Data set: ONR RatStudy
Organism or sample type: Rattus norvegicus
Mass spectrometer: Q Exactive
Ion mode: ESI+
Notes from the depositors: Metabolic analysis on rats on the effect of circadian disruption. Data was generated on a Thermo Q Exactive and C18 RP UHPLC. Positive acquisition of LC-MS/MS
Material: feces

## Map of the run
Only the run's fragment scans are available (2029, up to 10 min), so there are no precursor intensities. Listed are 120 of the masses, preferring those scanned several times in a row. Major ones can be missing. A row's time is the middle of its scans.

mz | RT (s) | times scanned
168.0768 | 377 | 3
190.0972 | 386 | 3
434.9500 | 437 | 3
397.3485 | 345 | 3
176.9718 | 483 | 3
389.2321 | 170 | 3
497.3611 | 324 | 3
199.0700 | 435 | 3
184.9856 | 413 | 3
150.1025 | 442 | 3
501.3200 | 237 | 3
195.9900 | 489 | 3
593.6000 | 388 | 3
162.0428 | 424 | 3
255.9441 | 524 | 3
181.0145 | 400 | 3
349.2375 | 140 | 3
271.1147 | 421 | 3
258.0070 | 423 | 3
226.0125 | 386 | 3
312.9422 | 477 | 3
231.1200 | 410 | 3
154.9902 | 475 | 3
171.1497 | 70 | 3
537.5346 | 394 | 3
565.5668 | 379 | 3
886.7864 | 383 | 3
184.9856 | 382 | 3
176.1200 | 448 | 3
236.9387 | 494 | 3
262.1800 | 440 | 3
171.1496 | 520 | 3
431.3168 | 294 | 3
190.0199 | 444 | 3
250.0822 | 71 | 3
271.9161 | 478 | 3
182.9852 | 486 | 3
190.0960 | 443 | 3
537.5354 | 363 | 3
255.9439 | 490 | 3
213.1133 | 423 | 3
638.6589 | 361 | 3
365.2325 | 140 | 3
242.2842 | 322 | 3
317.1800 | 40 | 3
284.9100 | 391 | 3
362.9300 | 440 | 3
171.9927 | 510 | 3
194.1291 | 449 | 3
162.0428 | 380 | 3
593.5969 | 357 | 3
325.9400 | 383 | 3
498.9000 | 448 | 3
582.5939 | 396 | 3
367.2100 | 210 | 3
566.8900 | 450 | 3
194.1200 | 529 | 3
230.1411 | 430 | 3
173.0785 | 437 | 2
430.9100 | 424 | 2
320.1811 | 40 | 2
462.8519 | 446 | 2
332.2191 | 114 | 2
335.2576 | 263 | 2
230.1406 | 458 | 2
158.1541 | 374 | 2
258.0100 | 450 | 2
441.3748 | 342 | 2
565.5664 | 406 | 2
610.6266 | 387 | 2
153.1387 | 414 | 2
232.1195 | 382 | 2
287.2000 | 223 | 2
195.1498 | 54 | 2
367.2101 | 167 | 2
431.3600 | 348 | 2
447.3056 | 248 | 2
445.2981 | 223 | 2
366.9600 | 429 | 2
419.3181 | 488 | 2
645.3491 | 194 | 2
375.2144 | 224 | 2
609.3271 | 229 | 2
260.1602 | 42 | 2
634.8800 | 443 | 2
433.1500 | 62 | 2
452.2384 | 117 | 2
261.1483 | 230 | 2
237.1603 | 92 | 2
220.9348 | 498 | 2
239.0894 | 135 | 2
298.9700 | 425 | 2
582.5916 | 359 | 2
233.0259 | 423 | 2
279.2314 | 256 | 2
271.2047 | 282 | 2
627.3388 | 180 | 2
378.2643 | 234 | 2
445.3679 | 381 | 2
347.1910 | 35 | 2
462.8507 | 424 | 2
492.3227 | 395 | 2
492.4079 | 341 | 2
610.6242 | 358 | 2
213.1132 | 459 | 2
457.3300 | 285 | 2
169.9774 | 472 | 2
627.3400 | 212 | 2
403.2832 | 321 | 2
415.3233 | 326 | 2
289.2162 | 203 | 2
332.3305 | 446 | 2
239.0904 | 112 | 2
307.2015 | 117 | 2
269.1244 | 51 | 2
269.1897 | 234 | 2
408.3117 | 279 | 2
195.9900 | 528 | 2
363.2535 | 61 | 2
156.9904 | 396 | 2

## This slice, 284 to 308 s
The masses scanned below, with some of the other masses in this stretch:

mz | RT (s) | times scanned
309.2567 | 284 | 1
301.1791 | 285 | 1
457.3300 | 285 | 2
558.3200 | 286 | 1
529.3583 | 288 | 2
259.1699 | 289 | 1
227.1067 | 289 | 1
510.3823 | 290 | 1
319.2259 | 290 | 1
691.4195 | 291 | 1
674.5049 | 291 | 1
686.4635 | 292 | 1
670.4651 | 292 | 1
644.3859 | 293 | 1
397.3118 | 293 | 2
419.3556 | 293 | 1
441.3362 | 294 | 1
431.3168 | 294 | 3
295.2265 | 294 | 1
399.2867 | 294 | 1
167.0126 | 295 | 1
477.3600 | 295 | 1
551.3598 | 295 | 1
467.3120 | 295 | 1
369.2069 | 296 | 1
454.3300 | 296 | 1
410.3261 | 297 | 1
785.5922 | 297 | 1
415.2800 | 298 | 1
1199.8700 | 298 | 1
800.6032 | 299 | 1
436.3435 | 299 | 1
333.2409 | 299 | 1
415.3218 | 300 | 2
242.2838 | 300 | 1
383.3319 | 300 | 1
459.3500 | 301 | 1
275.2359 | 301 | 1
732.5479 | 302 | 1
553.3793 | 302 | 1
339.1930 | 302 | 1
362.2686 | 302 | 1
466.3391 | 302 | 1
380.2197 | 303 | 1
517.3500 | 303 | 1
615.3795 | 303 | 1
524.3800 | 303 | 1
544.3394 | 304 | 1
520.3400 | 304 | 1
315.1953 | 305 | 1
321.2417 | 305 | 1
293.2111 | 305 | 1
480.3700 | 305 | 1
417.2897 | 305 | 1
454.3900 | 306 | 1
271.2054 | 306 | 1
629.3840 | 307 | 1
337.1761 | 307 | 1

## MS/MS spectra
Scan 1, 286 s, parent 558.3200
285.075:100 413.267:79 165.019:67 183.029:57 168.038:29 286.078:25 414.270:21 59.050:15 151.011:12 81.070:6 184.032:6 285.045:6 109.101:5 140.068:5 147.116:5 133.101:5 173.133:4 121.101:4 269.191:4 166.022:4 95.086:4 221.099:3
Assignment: Fragments with one fitting formula: 109.101 C8H13+, 81.070 C6H9+, 59.050 C3H7O+. No formula scored well. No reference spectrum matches.

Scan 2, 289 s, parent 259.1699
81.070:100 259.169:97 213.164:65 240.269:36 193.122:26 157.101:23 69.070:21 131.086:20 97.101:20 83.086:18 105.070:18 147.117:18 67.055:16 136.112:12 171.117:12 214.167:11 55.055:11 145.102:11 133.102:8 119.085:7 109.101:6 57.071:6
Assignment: The ion is C17H23O2+. Confidence 1.00.
Fragment ions:
- 55.055 C4H7+
- 57.071 C4H9+
- 67.055 C5H7+
- 69.070 C5H9+
- 81.070 C6H9+
- 83.086 C6H11+
- 97.101 C7H13+
- 105.070 C8H9+
- 109.101 C8H13+
- 119.085 C9H11+
- 131.086 C10H11+
- 133.102 C10H13+
- 145.102 C11H13+
- 147.117 C11H15+
- 157.101 C12H13+
- 171.117 C13H15+
- 193.122 C12H17O2+
- 213.164 C16H21+
- 259.169 C17H23O2+ (precursor)
Candidates for C17H22O2 [M+H]+, with the chance of each:
- CC1(C(=O)O)CCCC2(C)c3ccccc3CCC12 (0.14)
- other (0.86)

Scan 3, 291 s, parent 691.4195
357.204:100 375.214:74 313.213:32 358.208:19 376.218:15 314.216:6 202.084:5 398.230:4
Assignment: The ion is C40H60NaO8+. Confidence 0.99.
Fragment ions:
- 313.213 C19H30NaO2+

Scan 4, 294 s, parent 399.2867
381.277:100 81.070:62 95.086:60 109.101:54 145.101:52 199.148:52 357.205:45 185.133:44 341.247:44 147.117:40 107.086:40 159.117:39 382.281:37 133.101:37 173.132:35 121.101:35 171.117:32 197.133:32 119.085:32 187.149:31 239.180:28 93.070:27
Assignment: The ion is C26H39O3+. Confidence 1.00. Class: Steroids and steroid derivatives.
Fragment ions:
- 81.070 C6H9+
- 93.070 C7H9+
- 95.086 C7H11+
- 107.086 C8H11+
- 109.101 C8H13+
- 119.085 C9H11+
- 121.101 C9H13+
- 133.101 C10H13+
- 145.101 C11H13+
- 147.117 C11H15+
- 159.117 C12H15+
- 171.117 C13H15+
- 173.132 C13H17+
- 185.133 C14H17+
- 187.149 C14H19+
- 197.133 C15H17+
- 199.148 C15H19+
- 239.180 C18H23+
- 341.247 C23H33O2+
- 381.277 C26H37O2+
Candidates for C26H42O5 [M+H-2H2O]+, with the chance of each:
- CC=C1C(O)C2C(CC(O)C3(C)C(C(C)CCC(=O)O)CCC23)C2(C)CCC(O)CC12 (0.10)
- other (0.90)

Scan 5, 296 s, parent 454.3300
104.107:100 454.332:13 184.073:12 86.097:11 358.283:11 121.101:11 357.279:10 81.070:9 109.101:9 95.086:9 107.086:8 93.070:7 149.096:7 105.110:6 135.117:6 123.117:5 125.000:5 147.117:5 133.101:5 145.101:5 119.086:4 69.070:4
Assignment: Tentatively the lipid LPC O-14:0 (C22H48NO6P, [M+H]+). Confidence 0.55.
Fragment ions:
- 69.070 C5H9+
- 81.070 C6H9+
- 86.097 C5H12N+
- 93.070 C7H9+
- 95.086 C7H11+
- 104.107 C5H14NO+
- 107.086 C8H11+
- 109.101 C8H13+
- 119.086 C9H11+
- 121.101 C9H13+
- 123.117 C9H15+
- 125.000 C2H6O4P+
- 133.101 C10H13+
- 135.117 C10H15+
- 145.101 C11H13+
- 147.117 C11H15+
- 149.096 C10H13O+
- 184.073 C5H15NO4P+
- 454.332 C22H49NO6P+ (precursor)

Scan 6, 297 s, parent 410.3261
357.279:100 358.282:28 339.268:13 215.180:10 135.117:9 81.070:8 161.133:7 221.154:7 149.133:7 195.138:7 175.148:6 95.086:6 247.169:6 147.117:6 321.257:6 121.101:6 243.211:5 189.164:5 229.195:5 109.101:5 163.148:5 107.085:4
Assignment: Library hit: Deoxycholic acid; C24H40O4; [M+NH4]+; CC(CCC(=O)O)C1CCC2C3CCC4CC(O)CCC4(C)C3CC(O)C12C. Alternative with the same formula: ChenoDeoxyCholic acid (CC(CCC(=O)O)C1CCC2C3C(O)CC4CC(O)CCC4(C)C3CCC12C). (Steroids and steroid derivatives).
Fragment ions:
- 81.070 C6H9+
- 95.086 C7H11+
- 107.085 C8H11+
- 109.101 C8H13+
- 121.101 C9H13+
- 135.117 C10H15+
- 147.117 C11H15+
- 149.133 C11H17+
- 161.133 C12H17+
- 163.148 C12H19+
- 175.148 C13H19+
- 189.164 C14H21+
- 195.138 C12H19O2+
- 215.180 C16H23+
- 221.154 C14H21O2+
- 321.257 C24H33+
- 339.268 C24H35O+
- 357.279 C24H37O2+

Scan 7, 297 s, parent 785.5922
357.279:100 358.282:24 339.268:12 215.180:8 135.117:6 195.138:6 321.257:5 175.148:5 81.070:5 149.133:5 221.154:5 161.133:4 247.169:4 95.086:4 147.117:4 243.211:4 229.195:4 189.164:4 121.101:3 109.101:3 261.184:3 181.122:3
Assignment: Appears at about the same time as scan 6, and the two masses fit one molecule, C24H40O4, as [M+NH4]+ there and [2M+H]+ here. The ion is then C48H81O8+.
Fragment ions:
- 81.070 C6H9+
- 95.086 C7H11+
- 135.117 C10H15+
- 147.117 C11H15+
- 149.133 C11H17+
- 161.133 C12H17+
- 175.148 C13H19+
- 195.138 C12H19O2+
- 215.180 C16H23+
- 221.154 C14H21O2+
- 247.169 C16H23O2+
- 321.257 C24H33+
- 339.268 C24H35O+
- 357.279 C24H37O2+

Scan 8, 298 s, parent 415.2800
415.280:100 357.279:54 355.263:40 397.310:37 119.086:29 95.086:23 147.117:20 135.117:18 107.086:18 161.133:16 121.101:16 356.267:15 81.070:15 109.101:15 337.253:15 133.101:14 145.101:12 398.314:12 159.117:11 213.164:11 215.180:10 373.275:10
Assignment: Appears at about the same time as scan 6, and together they fit one molecule, C24H40O4, as [M+NH4]+ there and [M+Na]+ here. Without that clue: Likely ChenoDeoxyCholic acid, CC(CCC(=O)O)C1CCC2C3C(O)CC4CC(O)CCC4(C)C3CCC12C or a close isomer (C24H40O4, [M+Na]+). Confidence 0.82. Class: Steroids and steroid derivatives.
Fragment ions:
- 81.070 C6H9+
- 95.086 C7H11+
- 107.086 C8H11+
- 109.101 C8H13+
- 119.086 C9H11+
- 121.101 C9H13+
- 133.101 C10H13+
- 135.117 C10H15+
- 145.101 C11H13+
- 147.117 C11H15+
- 159.117 C12H15+
- 161.133 C12H17+
- 213.164 C16H21+
- 215.180 C16H23+
- 373.275 C24H37O3+
- 415.280 C24H40NaO4+ (precursor)

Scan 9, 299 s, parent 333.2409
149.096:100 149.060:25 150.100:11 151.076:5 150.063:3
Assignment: The ion is C21H33O3+. Confidence 1.00.
Fragment ions:
- 149.060 C9H9O2+
- 149.096 C10H13O+
- 151.076 C9H11O2+

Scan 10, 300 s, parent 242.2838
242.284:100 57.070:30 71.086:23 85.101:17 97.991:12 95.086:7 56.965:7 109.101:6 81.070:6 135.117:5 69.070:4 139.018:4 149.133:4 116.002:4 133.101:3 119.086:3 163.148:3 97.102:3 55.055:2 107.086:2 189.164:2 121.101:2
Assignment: The ion is C16H36N+. Confidence 0.99. Class: Organonitrogen compounds.
Fragment ions:
- 55.055 C4H7+
- 57.070 C4H9+
- 69.070 C5H9+
- 71.086 C5H11+
- 85.101 C6H13+
- 97.102 C7H13+
- 242.284 C16H36N+ (precursor)

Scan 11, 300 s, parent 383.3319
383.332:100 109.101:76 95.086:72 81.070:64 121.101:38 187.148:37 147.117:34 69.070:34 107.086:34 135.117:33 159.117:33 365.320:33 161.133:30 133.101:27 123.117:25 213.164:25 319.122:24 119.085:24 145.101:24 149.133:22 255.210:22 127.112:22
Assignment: The ion is C27H43O+. Confidence 0.97. Class: Steroids and steroid derivatives.
Fragment ions:
- 69.070 C5H9+
- 81.070 C6H9+
- 95.086 C7H11+
- 107.086 C8H11+
- 109.101 C8H13+
- 119.085 C9H11+
- 121.101 C9H13+
- 123.117 C9H15+
- 127.112 C8H15O+
- 133.101 C10H13+
- 135.117 C10H15+
- 145.101 C11H13+
- 147.117 C11H15+
- 149.133 C11H17+
- 159.117 C12H15+
- 161.133 C12H17+
- 187.148 C14H19+
- 213.164 C16H21+
- 255.210 C19H27+
- 365.320 C27H41+
- 383.332 C27H43O+ (precursor)
Candidates, with the chance of each:
- CC(C)=CCCC(C)C1CCC2C3=CCC4CC(=O)CCC4(C)C3CCC21C as [M+H]+ (0.21)
- CC(C)C(=O)CCC(C)C1CCC2C3=CC=C4CCCCC4(C)C3CCC21C as [M+H]+ (0.09)
- 24-oxocholesterol (LMST01010133), CC(C)C(=O)CCC(C)C1CCC2C3CC=C4CC(O)CCC4(C)C3CCC12C as [M+H-H2O]+ (0.04)
- other (0.66)

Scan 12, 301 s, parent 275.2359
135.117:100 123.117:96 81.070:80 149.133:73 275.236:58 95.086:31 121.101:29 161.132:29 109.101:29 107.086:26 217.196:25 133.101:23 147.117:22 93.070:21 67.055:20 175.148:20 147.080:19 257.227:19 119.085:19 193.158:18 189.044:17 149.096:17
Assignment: The ion is C19H31O+. Confidence 1.00.
Fragment ions:
- 67.055 C5H7+
- 81.070 C6H9+
- 93.070 C7H9+
- 95.086 C7H11+
- 107.086 C8H11+
- 109.101 C8H13+
- 119.085 C9H11+
- 121.101 C9H13+
- 123.117 C9H15+
- 133.101 C10H13+
- 135.117 C10H15+
- 147.080 C10H11O+
- 147.117 C11H15+
- 149.096 C10H13O+
- 149.133 C11H17+
- 161.132 C12H17+
- 175.148 C13H19+
- 193.158 C13H21O+
- 217.196 C16H25+
- 257.227 C19H29+
- 275.236 C19H31O+ (precursor)

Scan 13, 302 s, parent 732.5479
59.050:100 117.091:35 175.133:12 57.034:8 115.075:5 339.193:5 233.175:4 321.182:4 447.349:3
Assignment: PPG (12), CC(O)COC(C)COC(C)COC(C)COC(C)COC(C)COC(C)COC(C)COC(C)COC(C)COC(C)COC(C)CO; C36H74O13, [M+NH4]+. No standard was run. Confidence 0.95. Class: Organooxygen compounds.
Fragment ions:
- 57.034 C3H5O+
- 59.050 C3H7O+
- 115.075 C6H11O2+
- 117.091 C6H13O2+
- 175.133 C9H19O3+
- 233.175 C12H25O4+
Candidates for C36H74O13 [M+NH4]+, with the chance of each:
- PPG (12), CC(O)COC(C)COC(C)COC(C)COC(C)COC(C)COC(C)COC(C)COC(C)COC(C)COC(C)COC(C)CO (0.95)
- other (0.05)

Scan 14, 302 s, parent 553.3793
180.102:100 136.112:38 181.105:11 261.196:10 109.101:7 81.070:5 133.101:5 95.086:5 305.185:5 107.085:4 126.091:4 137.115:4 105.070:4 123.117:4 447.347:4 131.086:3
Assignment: Fragments with one fitting formula: 136.112 C9H14N+, 133.101 C10H13+, 109.101 C8H13+, 95.086 C7H11+, 81.070 C6H9+. No formula scored well. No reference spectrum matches.

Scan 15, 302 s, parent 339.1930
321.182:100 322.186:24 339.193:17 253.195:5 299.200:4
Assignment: Ion C20H28NaO3+, likely [M+Na]+ of C20H28O3; structure open. Confidence 0.92.
Fragment ions:
- 253.195 C19H25+
- 321.182 C20H26NaO2+
- 339.193 C20H28NaO3+ (precursor)
Candidates for C20H28O3 [M+Na]+, with the chance of each:
- CC(C)(O)c1ccc2c(c1)CCC1C(C)(C(=O)O)CCCC21C (0.47)
- CC(C)c1ccc2c(c1)C(O)CC1C(C)(C(=O)O)CCCC21C (0.10)
- other (0.43)

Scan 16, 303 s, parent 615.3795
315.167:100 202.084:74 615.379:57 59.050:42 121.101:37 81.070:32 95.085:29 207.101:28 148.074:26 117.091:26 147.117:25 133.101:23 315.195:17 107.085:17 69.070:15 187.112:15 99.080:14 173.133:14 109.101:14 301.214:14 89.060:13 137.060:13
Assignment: Fragments with one fitting formula: 173.133 C13H17+, 147.117 C11H15+, 133.101 C10H13+, 121.101 C9H13+, 109.101 C8H13+, 107.085 C8H11+, 95.085 C7H11+, 89.060 C4H9O2+, 81.070 C6H9+, 69.070 C5H9+, 59.050 C3H7O+. No formula scored well. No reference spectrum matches.

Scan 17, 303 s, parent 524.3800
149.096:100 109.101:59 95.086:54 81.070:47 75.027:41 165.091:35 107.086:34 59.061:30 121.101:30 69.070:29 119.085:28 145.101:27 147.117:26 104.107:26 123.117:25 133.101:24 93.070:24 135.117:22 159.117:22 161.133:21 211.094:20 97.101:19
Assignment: Candidate ion formulas, none certain: C27H58NO4S2+, score 0.56; C26H54NO9+, score 0.30; C30H54NO4S+, score 0.11. The first would be C27H57NO4S2 as [M+H]+. Assuming C27H58NO4S2+: fragments: 165.091 C10H13O2+, 161.133 C12H17+, 159.117 C12H15+, 149.096 C10H13O+, 147.117 C11H15+, 145.101 C11H13+, 135.117 C10H15+, 133.101 C10H13+, 123.117 C9H15+, 121.101 C9H13+, 119.085 C9H11+, 109.101 C8H13+, 107.086 C8H11+, 104.107 C5H14NO+, 97.101 C7H13+, 95.086 C7H11+, 93.070 C7H9+, 81.070 C6H9+, 75.027 C3H7S+, 69.070 C5H9+. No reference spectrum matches.

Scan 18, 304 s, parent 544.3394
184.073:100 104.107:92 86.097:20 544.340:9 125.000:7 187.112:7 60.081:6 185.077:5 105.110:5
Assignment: [M+H]+ of LPC 20:4, C28H50NO7P (rule-based lipid annotation).
Fragment ions:
- 60.081 C3H10N+
- 86.097 C5H12N+
- 104.107 C5H14NO+
- 125.000 C2H6O4P+
- 184.073 C5H15NO4P+
- 187.112 C13H15O+
- 544.340 C28H51NO7P+ (precursor)

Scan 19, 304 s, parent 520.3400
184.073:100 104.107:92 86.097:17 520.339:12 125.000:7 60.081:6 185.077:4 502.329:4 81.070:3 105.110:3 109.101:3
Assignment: Fragments are those of a lysophosphatidylcholine. Mass fits LPC 18:2, C26H50NO7P, as [M+H]+. The chain is known only by its carbons and double bonds.
Fragment ions:
- 60.081 C3H10N+
- 86.097 C5H12N+
- 104.107 C5H14NO+
- 125.000 C2H6O4P+
- 184.073 C5H15NO4P+
- 502.329 C26H49NO6P+
- 520.339 C26H51NO7P+ (precursor)

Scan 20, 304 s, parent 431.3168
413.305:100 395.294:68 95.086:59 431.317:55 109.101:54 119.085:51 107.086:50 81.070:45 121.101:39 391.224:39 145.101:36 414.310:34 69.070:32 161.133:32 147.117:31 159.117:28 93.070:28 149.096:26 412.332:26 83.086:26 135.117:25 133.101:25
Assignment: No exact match. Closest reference: Deoxycholic acid, CC(CCC(=O)O)C1CCC2C3CCC4CC(O)CCC4(C)C3CC(O)C12C ([M+H-H2O]+ 375.2894), shifted by +56.0262 (+C3H4O). That gives C27H43O4+. Treat the relationship as a lead only.
Fragment ions:
- 69.070 C5H9+
- 81.070 C6H9+
- 83.086 C6H11+
- 93.070 C7H9+
- 95.086 C7H11+
- 107.086 C8H11+
- 109.101 C8H13+
- 119.085 C9H11+
- 121.101 C9H13+
- 133.101 C10H13+
- 135.117 C10H15+
- 145.101 C11H13+
- 147.117 C11H15+
- 149.096 C10H13O+
- 159.117 C12H15+
- 161.133 C12H17+
- 395.294 C27H39O2+
- 413.305 C27H41O3+
- 431.317 C27H43O4+ (precursor)

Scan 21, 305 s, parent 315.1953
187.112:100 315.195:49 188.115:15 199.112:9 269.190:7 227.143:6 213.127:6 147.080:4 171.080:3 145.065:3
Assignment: Putatively 1,4a-dimethyl-9-oxo-7-propan-2-yl-3,4,10,10a-tetrahydro-2H-phenanthrene-1-carboxylic acid (C20H26O3, [M+H]+): CC(C)c1ccc2c(c1)C(=O)CC1C(C)(C(=O)O)CCCC21C. Class: Lipids and lipid-like molecules / Prenol lipids.
Fragment ions:
- 145.065 C10H9O+
- 147.080 C10H11O+
- 171.080 C12H11O+
- 187.112 C13H15O+
- 199.112 C14H15O+
- 213.127 C15H17O+
- 227.143 C16H19O+
- 269.190 C19H25O+
- 315.195 C20H27O3+ (precursor)

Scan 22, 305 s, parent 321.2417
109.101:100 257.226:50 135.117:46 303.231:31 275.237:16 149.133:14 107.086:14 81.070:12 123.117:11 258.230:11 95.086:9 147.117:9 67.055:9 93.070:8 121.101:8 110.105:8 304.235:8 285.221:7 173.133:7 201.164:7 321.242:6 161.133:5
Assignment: The ion is C20H33O3+. Confidence 1.00. Class: Prenol lipids.
Fragment ions:
- 67.055 C5H7+
- 81.070 C6H9+
- 93.070 C7H9+
- 95.086 C7H11+
- 107.086 C8H11+
- 109.101 C8H13+
- 121.101 C9H13+
- 123.117 C9H15+
- 135.117 C10H15+
- 147.117 C11H15+
- 149.133 C11H17+
- 161.133 C12H17+
- 173.133 C13H17+
- 201.164 C15H21+
- 257.226 C19H29+
- 275.237 C19H31O+
- 285.221 C20H29O+
- 303.231 C20H31O2+
- 321.242 C20H33O3+ (precursor)

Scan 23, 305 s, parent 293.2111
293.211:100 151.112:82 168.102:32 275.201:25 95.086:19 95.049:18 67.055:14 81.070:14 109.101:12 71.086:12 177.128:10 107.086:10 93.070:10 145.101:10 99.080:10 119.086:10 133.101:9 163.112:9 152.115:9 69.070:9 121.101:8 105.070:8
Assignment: The ion is C18H29O3+. Confidence 1.00. Class: Fatty Acyls.
Fragment ions:
- 67.055 C5H7+
- 69.070 C5H9+
- 71.086 C5H11+
- 81.070 C6H9+
- 93.070 C7H9+
- 95.049 C6H7O+
- 95.086 C7H11+
- 99.080 C6H11O+
- 105.070 C8H9+
- 107.086 C8H11+
- 109.101 C8H13+
- 119.086 C9H11+
- 121.101 C9H13+
- 133.101 C10H13+
- 145.101 C11H13+
- 151.112 C10H15O+
- 163.112 C11H15O+
- 177.128 C12H17O+
- 275.201 C18H27O2+
- 293.211 C18H29O3+ (precursor)

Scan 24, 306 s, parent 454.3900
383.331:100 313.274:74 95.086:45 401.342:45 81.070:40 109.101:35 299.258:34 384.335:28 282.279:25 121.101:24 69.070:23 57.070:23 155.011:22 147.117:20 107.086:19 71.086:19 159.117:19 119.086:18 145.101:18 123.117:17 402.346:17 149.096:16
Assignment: The ion is C27H52NO4+. Confidence 1.00. Class: Steroids and steroid derivatives.
Fragment ions:
- 57.070 C4H9+
- 69.070 C5H9+
- 71.086 C5H11+
- 81.070 C6H9+
- 95.086 C7H11+
- 107.086 C8H11+
- 109.101 C8H13+
- 119.086 C9H11+
- 121.101 C9H13+
- 123.117 C9H15+
- 145.101 C11H13+
- 147.117 C11H15+
- 149.096 C10H13O+
- 159.117 C12H15+
- 282.279 C18H36NO+
- 299.258 C18H35O3+
- 313.274 C19H37O3+
- 383.331 C27H43O+
- 401.342 C27H45O2+

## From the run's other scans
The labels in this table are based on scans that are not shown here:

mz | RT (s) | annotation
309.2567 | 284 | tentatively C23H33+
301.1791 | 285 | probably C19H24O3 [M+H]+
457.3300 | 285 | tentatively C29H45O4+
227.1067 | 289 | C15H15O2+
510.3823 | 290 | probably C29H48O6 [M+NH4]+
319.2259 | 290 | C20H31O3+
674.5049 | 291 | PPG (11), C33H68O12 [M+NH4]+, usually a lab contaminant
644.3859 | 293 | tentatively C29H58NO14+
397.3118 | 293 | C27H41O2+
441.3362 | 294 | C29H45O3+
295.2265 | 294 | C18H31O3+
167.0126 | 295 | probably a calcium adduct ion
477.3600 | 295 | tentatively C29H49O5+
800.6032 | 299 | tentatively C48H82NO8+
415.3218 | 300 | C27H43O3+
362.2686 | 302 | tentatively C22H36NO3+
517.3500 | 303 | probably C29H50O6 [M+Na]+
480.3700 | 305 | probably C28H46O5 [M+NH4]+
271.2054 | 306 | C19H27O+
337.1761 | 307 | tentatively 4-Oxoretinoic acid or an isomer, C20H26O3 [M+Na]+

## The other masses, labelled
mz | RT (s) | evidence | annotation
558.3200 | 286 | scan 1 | unassigned
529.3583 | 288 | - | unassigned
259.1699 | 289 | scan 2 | C17H23O2+
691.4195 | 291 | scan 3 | C40H60NaO8+
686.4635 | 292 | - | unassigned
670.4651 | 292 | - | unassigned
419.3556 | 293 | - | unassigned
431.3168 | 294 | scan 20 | C27H43O4+
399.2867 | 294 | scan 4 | C26H39O3+
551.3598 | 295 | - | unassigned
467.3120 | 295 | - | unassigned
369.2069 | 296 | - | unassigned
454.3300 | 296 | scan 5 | tentatively LPC O-14:0, C22H48NO6P [M+H]+
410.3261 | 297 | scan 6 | putatively Deoxycholic acid or an isomer, C24H40O4 [M+NH4]+
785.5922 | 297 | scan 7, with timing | probably [2M+H]+ of the molecule that gives 410.3261 (putatively Deoxycholic acid or an isomer)
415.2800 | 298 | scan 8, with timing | likely ChenoDeoxyCholic acid or an isomer, C24H40O4 [M+Na]+, though it may just be [M+Na]+ of the molecule that gives 410.3261 (putatively Deoxycholic acid or an isomer)
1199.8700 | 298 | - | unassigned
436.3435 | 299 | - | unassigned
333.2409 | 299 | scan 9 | C21H33O3+
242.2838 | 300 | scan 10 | C16H36N+
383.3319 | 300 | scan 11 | C27H43O+
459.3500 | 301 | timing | probably [M+H-2H2O]+ of the molecule that gives 517.3500 (C29H50O6)
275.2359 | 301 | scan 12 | C19H31O+
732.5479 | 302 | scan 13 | PPG (12), C36H74O13 [M+NH4]+, usually a lab contaminant
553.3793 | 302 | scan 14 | unassigned
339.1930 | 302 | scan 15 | probably C20H28O3 [M+Na]+
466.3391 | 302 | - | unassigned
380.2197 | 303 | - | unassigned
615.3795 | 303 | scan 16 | unassigned
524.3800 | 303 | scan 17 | unassigned
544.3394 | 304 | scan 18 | LPC 20:4, C28H50NO7P [M+H]+
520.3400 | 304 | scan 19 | LPC 18:2, C26H50NO7P [M+H]+
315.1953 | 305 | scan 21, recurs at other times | putatively 1,4a-dimethyl-9-oxo-7-propan-2-yl-3,4,10,10a-tetrahydro-2H-phenanthrene-1-carboxylic acid, C20H26O3 [M+H]+ (perhaps background, or a peak's tail)
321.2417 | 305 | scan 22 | C20H33O3+
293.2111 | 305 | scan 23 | C18H29O3+
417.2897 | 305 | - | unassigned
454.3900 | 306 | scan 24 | C27H52NO4+
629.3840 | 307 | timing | probably [2M+H]+ of the molecule that gives 337.1761 (tentatively 4-Oxoretinoic acid or an isomer)

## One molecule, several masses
- At 297 s, 2 masses probably come from one molecule, putatively Deoxycholic acid or an isomer (C24H40O4): 410.3261 [M+NH4]+ and 785.5922 [2M+H]+.
- At 303 s, 2 masses probably come from one molecule, C29H50O6: 517.3500 [M+Na]+ and 459.3500 [M+H-2H2O]+.
- At 307 s, 2 masses probably come from one molecule, tentatively 4-Oxoretinoic acid or an isomer (C20H26O3): 337.1761 [M+Na]+ and 629.3840 [2M+H]+.